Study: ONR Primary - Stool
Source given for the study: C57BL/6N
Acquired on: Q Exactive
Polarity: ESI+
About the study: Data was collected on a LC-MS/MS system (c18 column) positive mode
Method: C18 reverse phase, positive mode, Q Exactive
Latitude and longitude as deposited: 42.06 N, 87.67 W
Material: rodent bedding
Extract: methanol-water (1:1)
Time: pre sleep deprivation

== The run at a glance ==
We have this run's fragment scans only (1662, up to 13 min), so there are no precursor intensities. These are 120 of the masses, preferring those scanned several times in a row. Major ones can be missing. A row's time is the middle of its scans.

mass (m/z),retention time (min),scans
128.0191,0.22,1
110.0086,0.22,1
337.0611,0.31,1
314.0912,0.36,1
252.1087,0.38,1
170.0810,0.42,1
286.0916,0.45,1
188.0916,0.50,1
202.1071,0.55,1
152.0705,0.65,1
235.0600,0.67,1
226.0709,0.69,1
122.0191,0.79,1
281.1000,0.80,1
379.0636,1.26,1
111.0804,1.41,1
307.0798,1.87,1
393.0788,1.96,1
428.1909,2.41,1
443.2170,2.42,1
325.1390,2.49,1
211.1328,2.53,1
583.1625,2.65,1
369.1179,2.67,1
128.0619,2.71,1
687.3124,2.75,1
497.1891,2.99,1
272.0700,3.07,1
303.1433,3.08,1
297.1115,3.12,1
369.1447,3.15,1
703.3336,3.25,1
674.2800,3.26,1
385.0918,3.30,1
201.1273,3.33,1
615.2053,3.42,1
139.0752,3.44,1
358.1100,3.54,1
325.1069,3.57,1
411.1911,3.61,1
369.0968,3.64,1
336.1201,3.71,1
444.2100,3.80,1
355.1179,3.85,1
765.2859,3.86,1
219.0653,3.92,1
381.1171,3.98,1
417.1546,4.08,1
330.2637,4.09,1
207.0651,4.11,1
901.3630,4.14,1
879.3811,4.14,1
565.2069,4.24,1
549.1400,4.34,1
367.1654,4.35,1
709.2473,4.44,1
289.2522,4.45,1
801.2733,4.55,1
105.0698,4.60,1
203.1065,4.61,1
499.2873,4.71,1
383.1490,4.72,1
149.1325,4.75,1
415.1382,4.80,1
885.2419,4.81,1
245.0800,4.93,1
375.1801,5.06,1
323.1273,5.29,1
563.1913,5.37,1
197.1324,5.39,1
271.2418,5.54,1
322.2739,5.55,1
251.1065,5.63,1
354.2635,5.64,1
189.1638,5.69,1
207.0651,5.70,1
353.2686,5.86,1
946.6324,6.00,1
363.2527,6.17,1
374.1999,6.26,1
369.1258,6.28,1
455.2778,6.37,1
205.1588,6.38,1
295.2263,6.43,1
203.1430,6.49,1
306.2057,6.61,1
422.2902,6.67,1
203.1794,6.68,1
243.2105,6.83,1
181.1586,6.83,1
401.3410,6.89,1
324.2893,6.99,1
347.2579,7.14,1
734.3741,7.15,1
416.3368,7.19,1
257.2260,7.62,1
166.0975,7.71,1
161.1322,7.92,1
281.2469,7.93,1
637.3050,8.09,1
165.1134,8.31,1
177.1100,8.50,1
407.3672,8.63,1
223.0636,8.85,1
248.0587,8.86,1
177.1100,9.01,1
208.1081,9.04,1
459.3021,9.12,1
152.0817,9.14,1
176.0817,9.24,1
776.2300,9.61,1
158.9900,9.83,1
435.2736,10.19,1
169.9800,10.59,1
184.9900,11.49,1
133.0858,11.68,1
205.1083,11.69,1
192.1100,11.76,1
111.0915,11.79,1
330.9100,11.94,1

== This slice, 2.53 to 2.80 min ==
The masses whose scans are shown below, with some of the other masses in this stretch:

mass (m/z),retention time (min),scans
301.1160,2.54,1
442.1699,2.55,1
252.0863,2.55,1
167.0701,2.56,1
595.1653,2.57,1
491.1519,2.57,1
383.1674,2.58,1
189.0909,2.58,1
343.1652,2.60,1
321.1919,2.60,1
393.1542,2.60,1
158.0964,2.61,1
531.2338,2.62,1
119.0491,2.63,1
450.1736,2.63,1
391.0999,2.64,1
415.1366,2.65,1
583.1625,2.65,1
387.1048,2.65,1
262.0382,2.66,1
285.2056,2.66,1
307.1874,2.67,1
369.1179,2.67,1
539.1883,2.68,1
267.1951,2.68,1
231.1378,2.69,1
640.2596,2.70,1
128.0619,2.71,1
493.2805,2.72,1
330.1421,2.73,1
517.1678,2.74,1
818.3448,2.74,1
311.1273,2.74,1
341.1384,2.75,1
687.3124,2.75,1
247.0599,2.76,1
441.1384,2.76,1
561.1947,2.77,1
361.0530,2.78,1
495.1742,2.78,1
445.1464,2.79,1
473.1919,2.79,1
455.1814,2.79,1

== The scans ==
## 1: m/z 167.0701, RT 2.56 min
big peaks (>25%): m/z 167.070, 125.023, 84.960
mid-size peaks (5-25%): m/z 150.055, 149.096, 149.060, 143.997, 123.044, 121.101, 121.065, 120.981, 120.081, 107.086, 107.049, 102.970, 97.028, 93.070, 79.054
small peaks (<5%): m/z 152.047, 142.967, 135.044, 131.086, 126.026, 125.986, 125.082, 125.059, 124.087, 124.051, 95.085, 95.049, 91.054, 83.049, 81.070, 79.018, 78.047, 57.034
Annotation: Ion formula probably C9H11O3+. May be an in-source fragment.

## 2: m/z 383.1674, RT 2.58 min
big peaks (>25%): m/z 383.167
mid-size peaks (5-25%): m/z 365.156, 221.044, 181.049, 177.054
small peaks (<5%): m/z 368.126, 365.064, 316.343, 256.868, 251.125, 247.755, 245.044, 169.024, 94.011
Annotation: Neutral losses: H2O to 365.156, C5H8O4 to 251.125. By mass alone: 169.024 C6H5N2O4+. Ranked ion formulas (unconfirmed): C15H23N6O6+ 0.44.

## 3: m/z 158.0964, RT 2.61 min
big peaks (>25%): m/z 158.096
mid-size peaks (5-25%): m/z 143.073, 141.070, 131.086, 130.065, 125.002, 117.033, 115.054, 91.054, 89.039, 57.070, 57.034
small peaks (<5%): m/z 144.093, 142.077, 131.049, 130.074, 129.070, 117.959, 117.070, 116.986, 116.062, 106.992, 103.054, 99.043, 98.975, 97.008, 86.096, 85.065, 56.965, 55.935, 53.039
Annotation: C11H12N+; most likely C11H11N as [M+H]+. No structure assigned.
Peak assignments:
- 53.039: C4H5+ (C7H7N lost)
- 89.039: C7H5+ (C4H7N lost)
- 91.054: C7H7+ (C4H5N lost)
- 103.054: C8H7+ (C3H5N lost)
- 115.054: C9H7+ (C2H5N lost)
- 117.070: C9H9+ (C2H3N lost)
- 129.070: C10H9+ (CH3N lost)
- 130.065: C9H8N+ (C2H4 lost)
- 131.086: C10H11+ (HCN lost)
- 141.070: C11H9+ (NH3 lost)
- 142.077: C11H10+•
- 143.073: C10H9N+•
- 158.096: precursor

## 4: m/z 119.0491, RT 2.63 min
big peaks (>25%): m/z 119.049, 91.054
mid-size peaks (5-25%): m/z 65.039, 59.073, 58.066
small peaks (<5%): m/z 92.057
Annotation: The ion is C8H7O+.
Peak assignments:
- 65.039: C5H5+ (C3H2O lost)
- 91.054: C7H7+ (CO lost)
- 119.049: precursor

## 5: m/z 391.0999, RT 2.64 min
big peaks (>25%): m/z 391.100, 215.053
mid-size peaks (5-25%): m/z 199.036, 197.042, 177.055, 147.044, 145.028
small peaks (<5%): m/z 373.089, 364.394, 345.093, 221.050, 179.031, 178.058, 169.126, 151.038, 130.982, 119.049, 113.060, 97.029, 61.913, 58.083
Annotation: C17H20O9, [M+Na]+: Methyl chlorogenate or an isomer (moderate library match). COC(=O)C1(O)CC(O)C(O)C(OC(=O)C=Cc2ccc(O)c(O)c2)C1 The spectrum does not separate it from 3-O-Feruloylquinic acid (COc1cc(C=CC(=O)OC2CC(O)(C(=O)O)CC(O)C2O)ccc1O).
Peak assignments:
- 151.038: C8H7O3+
- 177.055: C10H9O3+
- 179.031: C7H8NaO4+
- 197.042: C7H10NaO5+ (C10H10O4 lost)
- 199.036: C10H8NaO3+ (C7H12O6 lost)
- 215.053: C7H12NaO6+ (C10H8O3 lost)
- 373.089: C17H18NaO8+ (H2O lost)
- 391.100: precursor

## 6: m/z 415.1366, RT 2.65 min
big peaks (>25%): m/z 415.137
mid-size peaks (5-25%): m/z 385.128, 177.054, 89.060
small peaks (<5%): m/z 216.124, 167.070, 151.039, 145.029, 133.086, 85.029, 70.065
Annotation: By mass alone: 133.086 C6H13O3+, 89.060 C4H9O2+, 70.065 C4H8N+. Possible markers: 133.086 (polyethylene glycol unit), 89.060 (polyethylene glycol unit).

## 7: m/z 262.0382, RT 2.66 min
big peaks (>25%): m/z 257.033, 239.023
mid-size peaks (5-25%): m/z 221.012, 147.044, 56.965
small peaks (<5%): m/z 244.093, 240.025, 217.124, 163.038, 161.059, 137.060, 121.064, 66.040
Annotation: Likely metal adduct ion.

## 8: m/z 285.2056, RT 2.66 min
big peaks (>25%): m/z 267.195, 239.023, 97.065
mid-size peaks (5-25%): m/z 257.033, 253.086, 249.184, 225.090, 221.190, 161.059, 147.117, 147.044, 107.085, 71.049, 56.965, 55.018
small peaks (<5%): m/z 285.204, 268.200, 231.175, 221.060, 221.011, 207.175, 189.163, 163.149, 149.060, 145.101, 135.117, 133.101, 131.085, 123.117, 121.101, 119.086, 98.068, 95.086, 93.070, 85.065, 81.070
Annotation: The ion is C16H29O4+.
Peak assignments:
- 55.018: C3H3O+
- 71.049: C4H7O+
- 95.086: C7H11+ (C9H18O4 lost)
- 97.065: C6H9O+ (C10H20O3 lost)
- 107.085: C8H11+ (C8H18O4 lost)
- 123.117: C9H15+ (C7H14O4 lost)
- 147.117: C11H15+
- 149.060: C9H9O2+
- 189.163: C14H21+
- 221.190: C15H25O+ (CH2O2 + H2O lost)
- 267.195: C16H27O3+ (H2O lost)
- 285.204: precursor

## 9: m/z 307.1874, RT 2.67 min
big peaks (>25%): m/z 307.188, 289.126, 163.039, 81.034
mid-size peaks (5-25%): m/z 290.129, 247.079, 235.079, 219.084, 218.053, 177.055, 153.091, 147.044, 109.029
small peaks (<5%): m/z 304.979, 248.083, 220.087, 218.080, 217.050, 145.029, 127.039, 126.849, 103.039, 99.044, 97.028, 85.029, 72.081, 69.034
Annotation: The ion is C16H28NaO4+. Another ion of the same compound would help confirm this.

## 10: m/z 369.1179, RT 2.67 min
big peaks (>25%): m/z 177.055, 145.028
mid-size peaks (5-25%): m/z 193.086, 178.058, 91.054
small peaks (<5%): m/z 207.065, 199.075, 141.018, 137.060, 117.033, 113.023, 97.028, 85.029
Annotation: Appears at about the same time as scan 5, and the two masses fit one molecule, C17H20O9, as [M+Na]+ there and [M+H]+ here. That would make the ion C17H21O9+.
Peak assignments:
- 91.054: C7H7+
- 141.018: C6H5O4+
- 145.028: C9H5O2+
- 177.055: C10H9O3+ (C7H12O6 lost)
- 193.086: C11H13O3+ (C6H8O6 lost)

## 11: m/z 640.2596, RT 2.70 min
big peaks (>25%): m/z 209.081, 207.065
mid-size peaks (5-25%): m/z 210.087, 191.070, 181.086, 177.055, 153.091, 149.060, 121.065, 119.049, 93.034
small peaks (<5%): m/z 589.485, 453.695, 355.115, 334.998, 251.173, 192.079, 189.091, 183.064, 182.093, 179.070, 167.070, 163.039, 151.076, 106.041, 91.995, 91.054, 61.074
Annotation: Ranked ion formulas (unconfirmed): C30H42NO14+ 0.76. Top candidate: [M+NH4]+ of C30H38O14. If C30H42NO14+: fragments: 209.081 C11H13O4+, 207.065 C11H11O4+, 191.070 C11H11O3+, 181.086 C10H13O3+, 177.055 C10H9O3+, 153.091 C9H13O2+, 149.060 C9H9O2+, 121.065 C8H9O+, 119.049 C8H7O+, 93.034 C6H5O+.

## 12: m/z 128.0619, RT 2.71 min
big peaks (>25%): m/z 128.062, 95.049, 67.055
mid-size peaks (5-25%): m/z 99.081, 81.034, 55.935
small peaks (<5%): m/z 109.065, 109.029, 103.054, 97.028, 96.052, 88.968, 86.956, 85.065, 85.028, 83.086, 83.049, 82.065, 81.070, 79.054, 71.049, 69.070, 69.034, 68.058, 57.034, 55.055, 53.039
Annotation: By mass alone: 67.055 C5H7+.

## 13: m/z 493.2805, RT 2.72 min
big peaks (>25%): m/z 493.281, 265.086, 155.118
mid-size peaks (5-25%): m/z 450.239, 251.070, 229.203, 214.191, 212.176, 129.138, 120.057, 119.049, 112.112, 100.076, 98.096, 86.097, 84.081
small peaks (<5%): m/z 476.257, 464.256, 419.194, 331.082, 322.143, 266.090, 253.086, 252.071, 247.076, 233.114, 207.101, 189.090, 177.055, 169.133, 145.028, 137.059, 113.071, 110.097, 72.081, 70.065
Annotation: [M+H]+ of C28H36N4O4; a weak lead is O=C1C2c3cc(ccc3OC2c2ccc(O)cc2)C2CC(O)=NCCCN1CCCCNCCCN2 or something close to it. Likely class: 2-arylbenzofuran flavonoids.
Ranked candidates for C28H36N4O4 [M+H]+:
- O=C1C2c3cc(ccc3OC2c2ccc(O)cc2)C2CC(O)=NCCCN1CCCCNCCCN2 (0.35)
- O=C1CC2NCCCNCCCCN(CCCN1)C(=O)C=Cc1ccc(O)c(c1)Oc1ccc2cc1 (0.12)
- O=C1CC2NCCCNCCCCN(CCCN1)C(=O)C1c3c(cccc32)OC1c1ccc(O)cc1 (0.11)
- O=C1CC2NCCCCNCCCN(CCCN1)C(=O)C1c3cc2ccc3OC1c1ccc(O)cc1 (0.06)
- not listed (0.36)
Peak assignments:
- 70.065: C4H8N+
- 72.081: C4H10N+
- 84.081: C5H10N+
- 86.097: C5H12N+
- 98.096: C6H12N+
- 100.076: C5H10NO+
- 112.112: C7H14N+
- 113.071: C5H9N2O+
- 119.049: C8H7O+
- 120.057: C8H8O+•
- 129.138: C7H17N2+
- 137.059: C8H9O2+
- 145.028: C9H5O2+
- 155.118: C8H15N2O+
- 169.133: C9H17N2O+
- 177.055: C10H9O3+
- 189.090: C12H13O2+
- 207.101: C12H15O3+
- 212.176: C11H22N3O+
- 214.191: C11H24N3O+
- 229.203: C11H25N4O+
- 251.070: C16H11O3+
- 253.086: C16H13O3+
- 265.086: C17H13O3+
- 322.143: C20H20NO3+ (C8H17N3O lost)
- 450.239: C26H32N3O4+ (C2H5N lost)
- 464.256: C27H34N3O4+ (CH3N lost)
- 493.281: precursor

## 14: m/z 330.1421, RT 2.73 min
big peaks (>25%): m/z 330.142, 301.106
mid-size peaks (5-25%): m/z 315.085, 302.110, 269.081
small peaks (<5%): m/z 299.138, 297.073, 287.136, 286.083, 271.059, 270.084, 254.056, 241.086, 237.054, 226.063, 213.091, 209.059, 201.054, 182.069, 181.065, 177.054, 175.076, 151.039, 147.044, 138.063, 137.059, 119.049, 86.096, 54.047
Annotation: Ion formula probably C15H21N3NaO4+. Another ion of the same compound would help confirm this.

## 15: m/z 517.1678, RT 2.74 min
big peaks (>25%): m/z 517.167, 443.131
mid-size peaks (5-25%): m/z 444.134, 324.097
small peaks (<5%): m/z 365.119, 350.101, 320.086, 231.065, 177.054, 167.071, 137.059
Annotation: Ion formula probably C24H30NaO11+.
Peak assignments:
- 443.131: C21H24NaO9+ (C3H6O2 lost)
- 517.167: precursor

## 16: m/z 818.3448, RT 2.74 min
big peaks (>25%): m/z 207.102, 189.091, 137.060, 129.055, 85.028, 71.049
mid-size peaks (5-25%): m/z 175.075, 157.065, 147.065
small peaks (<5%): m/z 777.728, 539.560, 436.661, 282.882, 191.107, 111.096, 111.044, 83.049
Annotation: By mass alone: 147.065 C6H11O4+, 137.060 C8H9O2+, 129.055 C6H9O3+, 85.028 C4H5O2+, 71.049 C4H7O+.

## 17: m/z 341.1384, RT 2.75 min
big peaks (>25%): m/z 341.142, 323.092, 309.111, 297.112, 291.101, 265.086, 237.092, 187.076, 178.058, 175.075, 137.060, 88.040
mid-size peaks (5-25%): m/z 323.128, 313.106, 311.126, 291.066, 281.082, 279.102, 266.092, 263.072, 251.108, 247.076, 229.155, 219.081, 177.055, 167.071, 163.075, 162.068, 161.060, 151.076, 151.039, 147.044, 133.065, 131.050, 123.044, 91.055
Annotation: Ion formula probably C20H21O5+. This scan alone may not settle the call.
Peak assignments:
- 91.055: C7H7+
- 123.044: C7H7O2+
- 131.050: C9H7O+
- 133.065: C9H9O+
- 137.060: C8H9O2+
- 147.044: C9H7O2+ (C11H14O3 lost)
- 151.039: C8H7O3+ (C12H14O2 lost)
- 151.076: C9H11O2+ (C11H10O3 lost)
- 161.060: C10H9O2+ (C10H12O3 lost)
- 163.075: C10H11O2+ (C10H10O3 lost)
- 175.075: C11H11O2+ (C9H10O3 lost)
- 177.055: C10H9O3+ (C10H12O2 lost)
- 187.076: C12H11O2+ (C8H10O3 lost)
- 219.081: C16H11O+ (C4H10O4 lost)
- 237.092: C16H13O2+ (C4H8O3 lost)
- 247.076: C17H11O2+
- 265.086: C17H13O3+ (C3H8O2 lost)
- 279.102: C18H15O3+ (C2H6O2 lost)
- 281.082: C17H13O4+ (C3H8O lost)
- 291.101: C19H15O3+
- 297.112: C18H17O4+ (C2H4O lost)
- 313.106: C18H17O5+ (C2H4 lost)
- 323.128: C20H19O4+ (H2O lost)
- 341.142: precursor

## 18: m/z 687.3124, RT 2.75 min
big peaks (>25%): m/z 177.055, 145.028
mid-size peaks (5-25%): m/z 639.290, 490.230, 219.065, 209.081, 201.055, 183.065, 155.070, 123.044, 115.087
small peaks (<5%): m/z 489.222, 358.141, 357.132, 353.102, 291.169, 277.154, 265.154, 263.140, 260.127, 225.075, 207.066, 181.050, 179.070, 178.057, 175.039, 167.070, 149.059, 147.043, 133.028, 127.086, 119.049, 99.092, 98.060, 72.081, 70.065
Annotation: By mass alone: 155.070 C8H11O3+, 123.044 C7H7O2+, 115.087 C5H11N2O+. Ranked ion formulas (unconfirmed): C35H47N2O12+ 0.26.

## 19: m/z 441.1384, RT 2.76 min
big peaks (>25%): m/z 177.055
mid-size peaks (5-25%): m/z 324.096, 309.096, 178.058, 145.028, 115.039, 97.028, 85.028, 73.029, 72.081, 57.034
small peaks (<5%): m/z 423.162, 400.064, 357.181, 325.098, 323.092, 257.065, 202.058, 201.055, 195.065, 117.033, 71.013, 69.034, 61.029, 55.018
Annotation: Ion formula probably C20H25O11+.
Peak assignments:
- 57.034: C3H5O+
- 69.034: C4H5O+
- 73.029: C3H5O2+
- 85.028: C4H5O2+
- 97.028: C5H5O2+
- 115.039: C5H7O3+
- 145.028: C9H5O2+
- 177.055: C10H9O3+
- 309.096: C15H17O7+ (C5H8O4 lost)

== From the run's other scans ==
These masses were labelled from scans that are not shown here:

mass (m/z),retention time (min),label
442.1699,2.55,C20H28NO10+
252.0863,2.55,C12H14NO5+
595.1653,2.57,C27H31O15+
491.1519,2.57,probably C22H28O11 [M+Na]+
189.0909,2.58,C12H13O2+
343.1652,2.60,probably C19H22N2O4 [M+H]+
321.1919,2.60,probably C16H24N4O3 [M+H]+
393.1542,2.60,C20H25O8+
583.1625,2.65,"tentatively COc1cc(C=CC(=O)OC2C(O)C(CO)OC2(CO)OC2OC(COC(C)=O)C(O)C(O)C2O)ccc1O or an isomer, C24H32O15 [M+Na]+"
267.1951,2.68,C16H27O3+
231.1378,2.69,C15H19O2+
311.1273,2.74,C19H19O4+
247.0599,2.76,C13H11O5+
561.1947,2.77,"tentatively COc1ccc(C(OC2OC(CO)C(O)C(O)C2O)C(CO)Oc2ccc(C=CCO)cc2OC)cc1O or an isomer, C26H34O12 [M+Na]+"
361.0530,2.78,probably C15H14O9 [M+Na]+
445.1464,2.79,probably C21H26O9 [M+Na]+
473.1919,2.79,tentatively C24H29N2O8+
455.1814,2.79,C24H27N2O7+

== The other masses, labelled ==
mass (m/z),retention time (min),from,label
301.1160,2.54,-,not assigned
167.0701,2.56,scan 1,tentatively C9H11O3+
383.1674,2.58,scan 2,not assigned
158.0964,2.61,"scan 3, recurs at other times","probably C11H11N [M+H]+ (perhaps background, or a peak's tail)"
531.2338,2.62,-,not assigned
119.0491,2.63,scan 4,C8H7O+
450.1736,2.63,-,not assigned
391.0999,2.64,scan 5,"tentatively Methyl chlorogenate or an isomer, C17H20O9 [M+Na]+"
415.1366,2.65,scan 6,not assigned
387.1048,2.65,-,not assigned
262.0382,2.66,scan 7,probably a metal adduct ion
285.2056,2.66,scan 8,C16H29O4+
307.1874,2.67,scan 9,probably C16H28NaO4+
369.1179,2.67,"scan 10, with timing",probably [M+H]+ of the molecule that gives 391.0999 (tentatively Methyl chlorogenate or an isomer)
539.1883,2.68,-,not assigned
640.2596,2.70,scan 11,not assigned
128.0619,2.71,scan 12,not assigned
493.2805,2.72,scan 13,"tentatively O=C1C2c3cc(ccc3OC2c2ccc(O)cc2)C2CC(O)=NCCCN1CCCCNCCCN2 or an isomer, C28H36N4O4 [M+H]+"
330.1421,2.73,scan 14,tentatively C15H21N3NaO4+
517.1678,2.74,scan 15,tentatively C24H30NaO11+
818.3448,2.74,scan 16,not assigned
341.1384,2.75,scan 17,tentatively C20H21O5+
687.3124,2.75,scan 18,not assigned
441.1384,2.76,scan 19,tentatively C20H25O11+
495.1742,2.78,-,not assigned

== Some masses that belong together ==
- At 2.64 min, 2 masses probably come from one molecule, tentatively Methyl chlorogenate or an isomer (C17H20O9): 391.0999 [M+Na]+ and 369.1179 [M+H]+.